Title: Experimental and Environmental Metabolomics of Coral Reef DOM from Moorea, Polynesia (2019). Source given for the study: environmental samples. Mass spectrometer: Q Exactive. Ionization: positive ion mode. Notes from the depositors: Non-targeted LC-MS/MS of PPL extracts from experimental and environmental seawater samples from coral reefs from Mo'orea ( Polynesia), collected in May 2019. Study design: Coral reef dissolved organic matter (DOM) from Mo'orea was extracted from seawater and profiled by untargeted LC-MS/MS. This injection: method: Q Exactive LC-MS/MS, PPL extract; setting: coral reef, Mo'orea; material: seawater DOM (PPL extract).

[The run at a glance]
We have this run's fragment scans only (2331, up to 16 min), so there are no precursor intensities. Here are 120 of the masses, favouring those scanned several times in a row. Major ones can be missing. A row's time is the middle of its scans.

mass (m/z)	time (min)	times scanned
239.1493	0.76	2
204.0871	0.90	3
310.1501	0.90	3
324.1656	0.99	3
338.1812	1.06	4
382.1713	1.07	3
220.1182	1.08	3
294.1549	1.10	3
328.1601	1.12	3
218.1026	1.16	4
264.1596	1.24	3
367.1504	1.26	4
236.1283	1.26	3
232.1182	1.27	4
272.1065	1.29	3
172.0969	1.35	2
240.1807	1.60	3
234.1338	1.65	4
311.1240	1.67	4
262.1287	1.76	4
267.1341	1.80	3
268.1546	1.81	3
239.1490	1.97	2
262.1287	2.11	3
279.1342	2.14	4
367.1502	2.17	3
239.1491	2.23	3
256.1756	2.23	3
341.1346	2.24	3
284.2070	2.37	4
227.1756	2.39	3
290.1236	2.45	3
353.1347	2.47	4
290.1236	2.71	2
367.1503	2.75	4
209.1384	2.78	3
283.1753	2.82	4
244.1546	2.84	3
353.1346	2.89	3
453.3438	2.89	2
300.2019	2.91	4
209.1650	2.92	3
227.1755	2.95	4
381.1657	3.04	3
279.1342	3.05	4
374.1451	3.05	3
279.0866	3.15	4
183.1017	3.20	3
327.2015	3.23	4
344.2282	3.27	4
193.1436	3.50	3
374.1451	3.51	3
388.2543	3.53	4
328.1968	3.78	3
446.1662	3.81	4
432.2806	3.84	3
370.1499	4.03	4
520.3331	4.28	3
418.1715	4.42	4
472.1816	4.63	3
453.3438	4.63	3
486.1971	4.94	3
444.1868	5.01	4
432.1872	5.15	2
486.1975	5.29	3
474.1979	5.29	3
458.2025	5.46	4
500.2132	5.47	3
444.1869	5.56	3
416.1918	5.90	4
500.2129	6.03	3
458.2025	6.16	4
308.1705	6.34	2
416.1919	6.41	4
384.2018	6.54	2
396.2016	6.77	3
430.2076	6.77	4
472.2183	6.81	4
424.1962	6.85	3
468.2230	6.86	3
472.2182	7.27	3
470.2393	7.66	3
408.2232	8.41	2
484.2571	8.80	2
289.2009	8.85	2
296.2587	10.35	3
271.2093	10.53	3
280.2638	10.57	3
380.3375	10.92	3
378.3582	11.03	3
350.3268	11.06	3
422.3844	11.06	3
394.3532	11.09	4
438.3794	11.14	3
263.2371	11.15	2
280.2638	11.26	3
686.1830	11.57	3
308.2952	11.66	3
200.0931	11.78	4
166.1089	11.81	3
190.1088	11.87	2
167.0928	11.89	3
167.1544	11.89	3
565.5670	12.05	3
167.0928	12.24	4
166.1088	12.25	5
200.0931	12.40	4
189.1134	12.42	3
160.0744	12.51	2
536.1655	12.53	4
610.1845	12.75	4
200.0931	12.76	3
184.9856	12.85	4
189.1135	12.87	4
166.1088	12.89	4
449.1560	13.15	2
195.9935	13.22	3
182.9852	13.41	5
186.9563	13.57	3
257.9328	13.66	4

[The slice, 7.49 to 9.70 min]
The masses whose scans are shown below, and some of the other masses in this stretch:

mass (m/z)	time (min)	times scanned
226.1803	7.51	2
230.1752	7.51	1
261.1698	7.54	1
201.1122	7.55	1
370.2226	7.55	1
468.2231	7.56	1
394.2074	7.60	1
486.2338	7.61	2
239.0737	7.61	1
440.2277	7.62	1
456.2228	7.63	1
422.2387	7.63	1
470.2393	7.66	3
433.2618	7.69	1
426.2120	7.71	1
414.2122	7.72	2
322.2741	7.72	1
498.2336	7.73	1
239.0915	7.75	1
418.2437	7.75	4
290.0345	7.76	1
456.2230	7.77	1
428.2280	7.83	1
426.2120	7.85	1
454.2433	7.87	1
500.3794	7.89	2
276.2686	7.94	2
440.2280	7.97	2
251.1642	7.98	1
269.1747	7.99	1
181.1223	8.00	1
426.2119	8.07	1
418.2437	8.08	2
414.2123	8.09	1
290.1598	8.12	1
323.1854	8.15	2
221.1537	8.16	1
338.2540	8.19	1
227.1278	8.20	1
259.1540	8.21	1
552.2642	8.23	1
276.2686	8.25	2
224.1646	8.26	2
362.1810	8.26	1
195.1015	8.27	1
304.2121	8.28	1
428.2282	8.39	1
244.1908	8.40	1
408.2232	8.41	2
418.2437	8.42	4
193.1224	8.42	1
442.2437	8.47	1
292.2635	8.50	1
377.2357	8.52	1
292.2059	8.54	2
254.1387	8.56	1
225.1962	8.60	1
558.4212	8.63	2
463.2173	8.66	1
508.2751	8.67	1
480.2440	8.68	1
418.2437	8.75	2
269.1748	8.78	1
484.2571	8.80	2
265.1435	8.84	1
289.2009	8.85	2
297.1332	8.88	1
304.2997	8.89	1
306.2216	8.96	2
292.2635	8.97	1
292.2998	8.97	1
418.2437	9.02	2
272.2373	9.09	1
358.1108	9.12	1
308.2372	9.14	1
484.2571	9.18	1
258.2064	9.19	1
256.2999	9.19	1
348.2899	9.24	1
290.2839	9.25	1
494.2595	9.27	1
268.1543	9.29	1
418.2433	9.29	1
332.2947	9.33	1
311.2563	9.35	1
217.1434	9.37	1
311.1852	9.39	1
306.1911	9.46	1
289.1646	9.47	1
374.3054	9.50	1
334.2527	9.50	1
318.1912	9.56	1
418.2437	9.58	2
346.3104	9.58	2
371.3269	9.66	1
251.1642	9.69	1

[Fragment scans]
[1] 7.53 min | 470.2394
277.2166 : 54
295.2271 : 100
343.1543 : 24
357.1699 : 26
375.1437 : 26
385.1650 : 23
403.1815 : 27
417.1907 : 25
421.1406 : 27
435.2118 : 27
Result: Peaks explained: 357.1699 C21H25O5+, 295.2271 C18H31O3+, 277.2166 C18H29O2+. Ion C23H36NO9+, likely [M+NH4]+ of C23H32O9; structure open.

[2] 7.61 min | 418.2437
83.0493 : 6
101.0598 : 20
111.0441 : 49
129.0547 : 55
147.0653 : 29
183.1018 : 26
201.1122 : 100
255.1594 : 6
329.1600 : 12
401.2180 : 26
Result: Composition C20H36NO8+; not identified further.

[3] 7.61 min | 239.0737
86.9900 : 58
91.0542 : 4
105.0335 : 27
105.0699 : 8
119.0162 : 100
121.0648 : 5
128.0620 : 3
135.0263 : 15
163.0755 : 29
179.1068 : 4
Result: Tentative composition C12H15O3S+.

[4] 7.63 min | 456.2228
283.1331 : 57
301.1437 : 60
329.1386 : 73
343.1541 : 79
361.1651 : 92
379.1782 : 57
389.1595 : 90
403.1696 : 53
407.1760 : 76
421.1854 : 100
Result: Ion C22H34NO9+, likely [M+NH4]+ of C22H30O9; structure open.

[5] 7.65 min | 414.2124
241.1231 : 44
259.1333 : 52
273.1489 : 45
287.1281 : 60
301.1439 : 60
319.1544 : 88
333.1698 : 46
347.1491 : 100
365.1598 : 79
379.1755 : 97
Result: Ion C20H32NO8+, likely [M+NH4]+ of C20H28O8; structure open.

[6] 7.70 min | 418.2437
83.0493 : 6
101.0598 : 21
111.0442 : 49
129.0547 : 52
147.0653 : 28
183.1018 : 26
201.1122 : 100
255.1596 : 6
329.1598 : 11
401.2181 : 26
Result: Composition C20H36NO8+; not identified further.

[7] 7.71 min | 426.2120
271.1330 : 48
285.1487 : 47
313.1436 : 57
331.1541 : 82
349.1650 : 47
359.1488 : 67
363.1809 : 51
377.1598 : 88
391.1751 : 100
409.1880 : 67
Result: Assigned ions: 391.1751 C21H27O7+, 377.1598 C20H25O7+, 363.1809 C20H27O6+, 359.1488 C20H23O6+, 331.1541 C19H23O5+, 313.1436 C19H21O4+. Ion C21H32NO8+, likely [M+NH4]+ of C21H28O8; structure open.

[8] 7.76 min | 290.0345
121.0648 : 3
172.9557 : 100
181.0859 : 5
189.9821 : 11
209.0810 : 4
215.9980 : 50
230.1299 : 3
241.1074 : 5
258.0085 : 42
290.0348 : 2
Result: Ion C12H14Cl2NO3+, likely [M+H]+ of C12H13Cl2NO3; structure open. Likely class: Benzene and substituted derivatives.
Ranked candidates for C12H13Cl2NO3 [M+H]+:
methyl 3-[(2,4-dichlorobenzoyl)amino]butanoate, COC(=O)CC(C)NC(=O)c1ccc(Cl)cc1Cl, p=0.11
methyl 3-[(2,6-dichlorobenzoyl)amino]butanoate, COC(=O)CC(C)NC(=O)c1c(Cl)cccc1Cl, p=0.09
not listed, p=0.80

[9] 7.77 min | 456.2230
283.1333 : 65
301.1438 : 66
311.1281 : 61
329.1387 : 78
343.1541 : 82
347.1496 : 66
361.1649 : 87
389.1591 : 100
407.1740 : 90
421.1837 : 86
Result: Ion C22H34NO9+, likely [M+NH4]+ of C22H30O9; structure open.

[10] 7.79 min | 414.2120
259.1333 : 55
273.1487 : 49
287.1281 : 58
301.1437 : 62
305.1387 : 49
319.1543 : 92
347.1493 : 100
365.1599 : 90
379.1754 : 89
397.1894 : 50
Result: Ion C20H32NO8+, likely [M+NH4]+ of C20H28O8; structure open.

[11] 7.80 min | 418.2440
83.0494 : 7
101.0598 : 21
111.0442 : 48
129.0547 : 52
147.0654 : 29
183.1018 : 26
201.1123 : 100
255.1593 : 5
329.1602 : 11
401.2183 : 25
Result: Peaks explained: 401.2183 C20H33O8+, 201.1123 C10H17O4+, 183.1018 C10H15O3+, 147.0654 C6H11O4+, 129.0547 C6H9O3+, 111.0442 C6H7O2+. Composition C20H36NO8+; not identified further.

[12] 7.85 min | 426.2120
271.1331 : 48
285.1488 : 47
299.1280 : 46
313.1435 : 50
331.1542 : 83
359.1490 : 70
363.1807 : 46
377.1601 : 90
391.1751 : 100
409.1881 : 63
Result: Ion C21H32NO8+, likely [M+NH4]+ of C21H28O8; structure open.

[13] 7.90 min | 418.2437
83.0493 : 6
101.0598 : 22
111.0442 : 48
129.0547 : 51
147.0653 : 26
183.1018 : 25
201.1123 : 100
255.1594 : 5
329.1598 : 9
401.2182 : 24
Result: Composition C20H36NO8+; not identified further.

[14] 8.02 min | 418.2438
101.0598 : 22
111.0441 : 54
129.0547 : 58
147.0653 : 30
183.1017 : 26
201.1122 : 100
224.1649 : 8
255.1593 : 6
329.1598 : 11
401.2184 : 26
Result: Assigned ions: 201.1122 C10H17O4+, 147.0653 C6H11O4+, 129.0547 C6H9O3+, 111.0441 C6H7O2+. Composition C20H36NO8+; not identified further.

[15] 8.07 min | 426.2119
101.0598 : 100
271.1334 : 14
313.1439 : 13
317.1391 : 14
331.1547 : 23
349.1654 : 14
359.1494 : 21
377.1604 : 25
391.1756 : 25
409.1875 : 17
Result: Assigned product ions: 391.1756 C21H27O7+, 377.1604 C20H25O7+, 101.0598 C5H9O2+. Ion C21H32NO8+, likely [M+NH4]+ of C21H28O8; structure open.

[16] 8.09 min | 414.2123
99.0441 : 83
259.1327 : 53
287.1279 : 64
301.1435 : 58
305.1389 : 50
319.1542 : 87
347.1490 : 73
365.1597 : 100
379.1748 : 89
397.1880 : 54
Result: Fragments: 379.1748 C20H27O7+, 365.1597 C19H25O7+, 347.1490 C19H23O6+, 319.1542 C18H23O5+, 287.1279 C17H19O4+, 99.0441 C5H7O2+. Ion C20H32NO8+, likely [M+NH4]+ of C20H28O8; structure open.

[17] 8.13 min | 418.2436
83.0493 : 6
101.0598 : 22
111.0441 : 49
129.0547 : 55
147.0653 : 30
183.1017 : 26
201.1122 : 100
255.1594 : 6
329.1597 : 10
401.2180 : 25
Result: Fragments: 401.2180 C20H33O8+, 201.1122 C10H17O4+, 183.1017 C10H15O3+, 147.0653 C6H11O4+, 129.0547 C6H9O3+, 111.0441 C6H7O2+. Composition C20H36NO8+; not identified further.

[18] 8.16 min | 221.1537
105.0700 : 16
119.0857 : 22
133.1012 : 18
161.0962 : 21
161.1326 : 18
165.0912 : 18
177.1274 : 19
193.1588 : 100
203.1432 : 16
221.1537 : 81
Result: Composition C14H21O2+; not identified further.

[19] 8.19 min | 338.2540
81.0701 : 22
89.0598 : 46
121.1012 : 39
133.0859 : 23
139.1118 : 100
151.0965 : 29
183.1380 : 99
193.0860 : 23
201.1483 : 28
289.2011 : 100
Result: By mass alone: 151.0965 C6H15O4+, 133.0859 C6H13O3+, 121.1012 C9H13+, 89.0598 C4H9O2+, 81.0701 C6H9+. Tentative formulas, best first: C16H36NO6+ 0.79. Top candidate: [M+NH4]+ of C16H32O6. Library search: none.

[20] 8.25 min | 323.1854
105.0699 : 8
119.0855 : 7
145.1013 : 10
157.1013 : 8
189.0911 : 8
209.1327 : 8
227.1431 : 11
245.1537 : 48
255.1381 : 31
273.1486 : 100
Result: Ion C18H27O5+, likely [M+H]+ of C18H26O5; structure open.

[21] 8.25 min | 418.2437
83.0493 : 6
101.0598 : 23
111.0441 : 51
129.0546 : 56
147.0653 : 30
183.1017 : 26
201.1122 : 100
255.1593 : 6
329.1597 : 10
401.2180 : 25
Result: Fragment formulas: 201.1122 C10H17O4+, 129.0546 C6H9O3+, 111.0441 C6H7O2+. Composition C20H36NO8+; not identified further.

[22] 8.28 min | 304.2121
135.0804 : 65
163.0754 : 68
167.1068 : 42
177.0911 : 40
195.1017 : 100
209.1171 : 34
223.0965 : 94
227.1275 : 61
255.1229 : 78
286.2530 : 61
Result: Formula: undetermined. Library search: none.

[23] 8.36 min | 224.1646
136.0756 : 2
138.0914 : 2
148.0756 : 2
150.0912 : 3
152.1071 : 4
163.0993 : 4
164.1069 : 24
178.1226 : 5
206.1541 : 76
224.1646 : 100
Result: Ion C13H22NO2+, likely [M+H]+ of C13H21NO2; structure open.

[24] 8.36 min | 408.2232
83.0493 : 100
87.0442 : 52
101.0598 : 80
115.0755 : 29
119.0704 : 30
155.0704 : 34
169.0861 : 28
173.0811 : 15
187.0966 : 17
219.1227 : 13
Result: Fragments: 155.0704 C8H11O3+, 119.0704 C5H11O3+, 115.0755 C6H11O2+, 101.0598 C5H9O2+, 87.0442 C4H7O2+, 83.0493 C5H7O+. Ion C18H34NO9+, likely [M+NH4]+ of C18H30O9; structure open. Likely class: Carboxylic acids and derivatives.

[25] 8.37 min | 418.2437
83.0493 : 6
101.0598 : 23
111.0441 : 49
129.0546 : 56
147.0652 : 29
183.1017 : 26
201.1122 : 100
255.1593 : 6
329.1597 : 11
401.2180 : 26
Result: Peaks explained: 201.1122 C10H17O4+, 147.0652 C6H11O4+, 129.0546 C6H9O3+, 111.0441 C6H7O2+. Composition C20H36NO8+; not identified further.

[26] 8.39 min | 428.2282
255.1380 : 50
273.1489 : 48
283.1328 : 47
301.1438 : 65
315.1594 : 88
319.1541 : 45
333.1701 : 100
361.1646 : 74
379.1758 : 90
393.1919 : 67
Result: Ion C21H34NO8+, likely [M+NH4]+ of C21H30O8; structure open.

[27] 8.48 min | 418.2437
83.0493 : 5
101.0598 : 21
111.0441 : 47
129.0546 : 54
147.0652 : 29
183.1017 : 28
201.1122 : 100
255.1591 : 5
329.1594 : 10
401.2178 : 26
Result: Fragments: 201.1122 C10H17O4+, 147.0652 C6H11O4+, 129.0546 C6H9O3+, 111.0441 C6H7O2+. Composition C20H36NO8+; not identified further.

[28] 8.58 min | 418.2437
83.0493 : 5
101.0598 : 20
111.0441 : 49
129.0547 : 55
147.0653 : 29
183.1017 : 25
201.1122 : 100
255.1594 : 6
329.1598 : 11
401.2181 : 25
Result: Composition C20H36NO8+; not identified further.

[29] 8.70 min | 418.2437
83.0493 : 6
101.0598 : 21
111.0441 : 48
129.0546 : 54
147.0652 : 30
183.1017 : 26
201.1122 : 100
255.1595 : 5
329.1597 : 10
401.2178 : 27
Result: Assigned product ions: 201.1122 C10H17O4+, 147.0652 C6H11O4+, 129.0546 C6H9O3+, 111.0441 C6H7O2+. Formula C20H32O8, ion [M+NH4]+. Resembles (AA-BD)2 cylic (C1CCCC(=O)OCCCCOC(=O)CCCCC(=O)OCCCCOC1=O) but not peak for peak; possibly an isomer.

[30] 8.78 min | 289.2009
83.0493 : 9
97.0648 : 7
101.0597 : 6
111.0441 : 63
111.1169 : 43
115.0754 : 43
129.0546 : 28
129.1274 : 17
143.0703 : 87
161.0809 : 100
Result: Ion C15H29O5+, likely [M+H]+ of C15H28O5; structure open.
Ranked candidates for C15H28O5 [M+H]+:
O=C(O)CCCCCC(=O)OCCCCCCCCO (in silico), p=0.09
COC(=O)CCCCC(=O)OCCCCCCCCO (in silico), p=0.06
not listed, p=0.85

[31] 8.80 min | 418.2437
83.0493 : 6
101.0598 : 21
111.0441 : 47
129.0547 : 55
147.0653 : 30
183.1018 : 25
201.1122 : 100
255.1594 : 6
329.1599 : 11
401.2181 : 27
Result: C20H32O8, [M+NH4]+: (AA-BD)2 cylic or an isomer (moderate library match). C1CCCOC(=O)CCCCC(=O)OCCCCOC(=O)CCCCC(=O)O1

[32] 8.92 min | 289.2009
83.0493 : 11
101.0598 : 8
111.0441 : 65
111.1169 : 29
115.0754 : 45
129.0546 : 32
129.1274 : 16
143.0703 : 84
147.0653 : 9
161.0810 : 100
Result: Fragments: 161.0810 C7H13O4+, 143.0703 C7H11O3+, 111.0441 C6H7O2+. Ion C15H29O5+, likely [M+H]+ of C15H28O5; structure open.
Ranked candidates for C15H28O5 [M+H]+:
O=C(O)CCCCCC(=O)OCCCCCCCCO (in silico), p=0.09
COC(=O)CCCCC(=O)OCCCCCCCCO (in silico), p=0.06
not listed, p=0.85

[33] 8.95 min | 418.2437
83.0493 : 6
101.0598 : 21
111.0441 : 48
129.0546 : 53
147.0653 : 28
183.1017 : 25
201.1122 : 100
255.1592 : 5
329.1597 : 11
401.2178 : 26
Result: [M+NH4]+ of C20H32O8. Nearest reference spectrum (AA-BD)2 cylic, O=C1CCCCC(=O)OCCCCOC(=O)CCCCC(=O)OCCCCO1; the fit is partial, so an isomer is as likely.

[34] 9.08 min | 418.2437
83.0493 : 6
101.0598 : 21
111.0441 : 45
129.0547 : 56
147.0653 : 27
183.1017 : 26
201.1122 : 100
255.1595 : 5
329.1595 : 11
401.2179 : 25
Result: [M+NH4]+ of C20H32O8. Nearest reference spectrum (AA-BD)2 cylic, O=C1CCCCC(=O)OCCCCOC(=O)CCCCC(=O)OCCCCO1; the fit is partial, so an isomer is as likely.

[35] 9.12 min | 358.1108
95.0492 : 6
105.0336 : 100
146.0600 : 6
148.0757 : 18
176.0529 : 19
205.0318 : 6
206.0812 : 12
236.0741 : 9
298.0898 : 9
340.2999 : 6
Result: Fragments: 298.0898 C17H16NO2S+, 236.0741 C12H14NO2S+, 206.0812 C11H12NO3+, 176.0529 C10H10NS+, 148.0757 C9H10NO+, 105.0336 C7H5O+. Ion C19H20NO4S+, likely [M+H]+ of C19H19NO4S; structure open.
Ranked candidates for C19H19NO4S [M+H]+:
COC(=O)C(CSCC(=O)c1ccccc1)NC(=O)c1ccccc1 (in silico), p=0.10
not listed, p=0.90

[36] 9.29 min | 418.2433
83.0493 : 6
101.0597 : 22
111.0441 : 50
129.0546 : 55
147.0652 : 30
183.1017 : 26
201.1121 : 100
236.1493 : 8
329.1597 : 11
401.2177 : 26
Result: Composition C20H36NO8+; not identified further.

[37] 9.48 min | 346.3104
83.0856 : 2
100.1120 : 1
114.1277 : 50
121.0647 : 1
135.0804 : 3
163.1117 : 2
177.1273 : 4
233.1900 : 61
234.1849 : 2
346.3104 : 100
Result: Ion C23H40NO+, likely [M+H]+ of C23H39NO; structure open.

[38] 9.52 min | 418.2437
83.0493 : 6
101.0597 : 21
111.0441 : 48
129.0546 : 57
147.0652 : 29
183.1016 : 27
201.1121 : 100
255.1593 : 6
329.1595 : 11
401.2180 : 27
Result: Formula C20H32O8, ion [M+NH4]+. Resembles (AA-BD)2 cylic (O=C1CCCCC(=O)OCCCCOC(=O)CCCCC(=O)OCCCCO1) but not peak for peak; possibly an isomer.

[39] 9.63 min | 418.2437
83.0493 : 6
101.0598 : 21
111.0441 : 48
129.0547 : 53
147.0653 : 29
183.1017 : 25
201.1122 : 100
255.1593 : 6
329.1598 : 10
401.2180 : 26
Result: Assigned ions: 401.2180 C20H33O8+, 201.1122 C10H17O4+, 183.1017 C10H15O3+, 147.0653 C6H11O4+, 129.0547 C6H9O3+, 111.0441 C6H7O2+. Composition C20H36NO8+; not identified further.

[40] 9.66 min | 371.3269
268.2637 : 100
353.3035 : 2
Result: Composition C21H43N2O3+; not identified further.

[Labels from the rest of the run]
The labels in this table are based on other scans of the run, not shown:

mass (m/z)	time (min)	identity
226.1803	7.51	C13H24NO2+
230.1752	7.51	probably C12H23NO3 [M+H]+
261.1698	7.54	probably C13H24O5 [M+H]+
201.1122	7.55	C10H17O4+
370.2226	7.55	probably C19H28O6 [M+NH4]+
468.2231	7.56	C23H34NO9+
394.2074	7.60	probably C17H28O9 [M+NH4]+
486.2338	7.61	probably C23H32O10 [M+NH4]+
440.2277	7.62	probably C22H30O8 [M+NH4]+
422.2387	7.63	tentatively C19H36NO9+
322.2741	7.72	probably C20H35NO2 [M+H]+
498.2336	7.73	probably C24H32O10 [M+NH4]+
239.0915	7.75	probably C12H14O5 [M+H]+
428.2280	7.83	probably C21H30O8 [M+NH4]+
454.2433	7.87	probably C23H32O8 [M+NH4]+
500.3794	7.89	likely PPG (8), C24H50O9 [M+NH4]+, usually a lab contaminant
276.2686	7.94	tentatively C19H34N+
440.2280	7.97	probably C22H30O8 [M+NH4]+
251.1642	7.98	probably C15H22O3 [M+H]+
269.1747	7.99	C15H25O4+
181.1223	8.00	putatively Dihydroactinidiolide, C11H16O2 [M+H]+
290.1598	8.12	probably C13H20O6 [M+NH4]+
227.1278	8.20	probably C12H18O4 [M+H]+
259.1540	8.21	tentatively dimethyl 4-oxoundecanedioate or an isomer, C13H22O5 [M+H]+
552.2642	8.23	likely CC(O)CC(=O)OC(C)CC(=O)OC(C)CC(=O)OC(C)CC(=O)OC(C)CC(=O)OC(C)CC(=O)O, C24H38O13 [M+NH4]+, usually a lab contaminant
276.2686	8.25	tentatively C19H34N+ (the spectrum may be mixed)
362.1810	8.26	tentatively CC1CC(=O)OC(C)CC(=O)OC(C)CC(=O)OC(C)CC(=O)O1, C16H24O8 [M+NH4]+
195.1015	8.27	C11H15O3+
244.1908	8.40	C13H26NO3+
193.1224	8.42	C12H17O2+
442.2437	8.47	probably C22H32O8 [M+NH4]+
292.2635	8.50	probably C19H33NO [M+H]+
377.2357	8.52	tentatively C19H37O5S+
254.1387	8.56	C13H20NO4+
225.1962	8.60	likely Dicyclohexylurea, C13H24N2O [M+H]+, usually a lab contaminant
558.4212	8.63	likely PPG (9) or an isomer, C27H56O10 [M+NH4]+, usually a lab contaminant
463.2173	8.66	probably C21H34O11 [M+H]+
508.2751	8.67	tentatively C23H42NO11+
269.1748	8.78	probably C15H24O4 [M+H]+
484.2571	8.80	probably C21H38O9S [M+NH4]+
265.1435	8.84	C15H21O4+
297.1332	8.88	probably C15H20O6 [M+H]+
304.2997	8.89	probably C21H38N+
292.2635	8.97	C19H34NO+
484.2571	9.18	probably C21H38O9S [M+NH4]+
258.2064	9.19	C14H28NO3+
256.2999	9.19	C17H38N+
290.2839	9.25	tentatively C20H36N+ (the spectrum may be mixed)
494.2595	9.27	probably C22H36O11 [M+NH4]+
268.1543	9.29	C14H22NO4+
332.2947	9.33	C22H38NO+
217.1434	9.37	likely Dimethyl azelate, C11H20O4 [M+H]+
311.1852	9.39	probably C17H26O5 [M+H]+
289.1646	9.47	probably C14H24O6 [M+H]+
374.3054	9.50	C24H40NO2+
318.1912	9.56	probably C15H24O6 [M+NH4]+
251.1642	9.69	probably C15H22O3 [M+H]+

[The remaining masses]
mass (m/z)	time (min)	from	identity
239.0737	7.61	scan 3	tentatively C12H15O3S+
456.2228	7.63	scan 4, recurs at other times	probably C22H30O9 [M+NH4]+ (perhaps background, or a peak's tail)
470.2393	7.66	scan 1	probably C23H32O9 [M+NH4]+
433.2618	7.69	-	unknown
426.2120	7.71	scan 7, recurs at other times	probably C21H28O8 [M+NH4]+ (perhaps background, or a peak's tail)
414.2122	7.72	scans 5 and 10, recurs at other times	probably C20H28O8 [M+NH4]+ (perhaps background, or a peak's tail)
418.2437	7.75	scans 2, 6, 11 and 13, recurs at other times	C20H36NO8+ (perhaps background, or a peak's tail)
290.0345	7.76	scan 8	probably C12H13Cl2NO3 [M+H]+
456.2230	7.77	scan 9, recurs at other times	probably C22H30O9 [M+NH4]+ (perhaps background, or a peak's tail)
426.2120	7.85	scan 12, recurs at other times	probably C21H28O8 [M+NH4]+ (perhaps background, or a peak's tail)
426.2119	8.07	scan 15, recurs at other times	probably C21H28O8 [M+NH4]+ (perhaps background, or a peak's tail)
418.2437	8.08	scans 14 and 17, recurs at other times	C20H36NO8+ (perhaps background, or a peak's tail)
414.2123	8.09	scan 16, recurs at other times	probably C20H28O8 [M+NH4]+ (perhaps background, or a peak's tail)
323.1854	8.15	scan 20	probably C18H26O5 [M+H]+
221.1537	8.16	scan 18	C14H21O2+
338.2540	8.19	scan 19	unknown
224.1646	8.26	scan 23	probably C13H21NO2 [M+H]+
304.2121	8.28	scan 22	unknown
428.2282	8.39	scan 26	probably C21H30O8 [M+NH4]+
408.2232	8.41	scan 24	probably C18H30O9 [M+NH4]+
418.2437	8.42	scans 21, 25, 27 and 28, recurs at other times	C20H36NO8+ (perhaps background, or a peak's tail)
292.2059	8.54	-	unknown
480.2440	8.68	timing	probably [M+NH4]+ of the molecule that gives 463.2173 (C21H34O11)
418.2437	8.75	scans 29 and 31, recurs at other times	tentatively (AA-BD)2 cylic or an isomer, C20H32O8 [M+NH4]+, usually a lab contaminant (perhaps background, or a peak's tail)
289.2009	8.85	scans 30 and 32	probably C15H28O5 [M+H]+
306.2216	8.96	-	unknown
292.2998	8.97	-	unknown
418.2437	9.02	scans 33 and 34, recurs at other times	tentatively (AA-BD)2 cylic or an isomer, C20H32O8 [M+NH4]+, usually a lab contaminant (perhaps background, or a peak's tail)
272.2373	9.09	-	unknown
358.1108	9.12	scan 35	probably C19H19NO4S [M+H]+
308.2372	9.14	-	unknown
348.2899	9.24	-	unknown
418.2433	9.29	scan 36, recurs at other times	C20H36NO8+ (perhaps background, or a peak's tail)
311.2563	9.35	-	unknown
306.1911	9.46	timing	probably [M+NH4]+ of the molecule that gives 289.1646 (C14H24O6)
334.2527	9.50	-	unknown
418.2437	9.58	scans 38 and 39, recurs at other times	tentatively (AA-BD)2 cylic or an isomer, C20H32O8 [M+NH4]+, usually a lab contaminant (perhaps background, or a peak's tail)
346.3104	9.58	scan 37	probably C23H39NO [M+H]+
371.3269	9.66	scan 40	C21H43N2O3+

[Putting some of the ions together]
- At 8.66 min, 2 masses probably come from one molecule, C21H34O11: 463.2173 [M+H]+ and 480.2440 [M+NH4]+.
- At 9.47 min, 2 masses probably come from one molecule, C14H24O6: 289.1646 [M+H]+ and 306.1911 [M+NH4]+.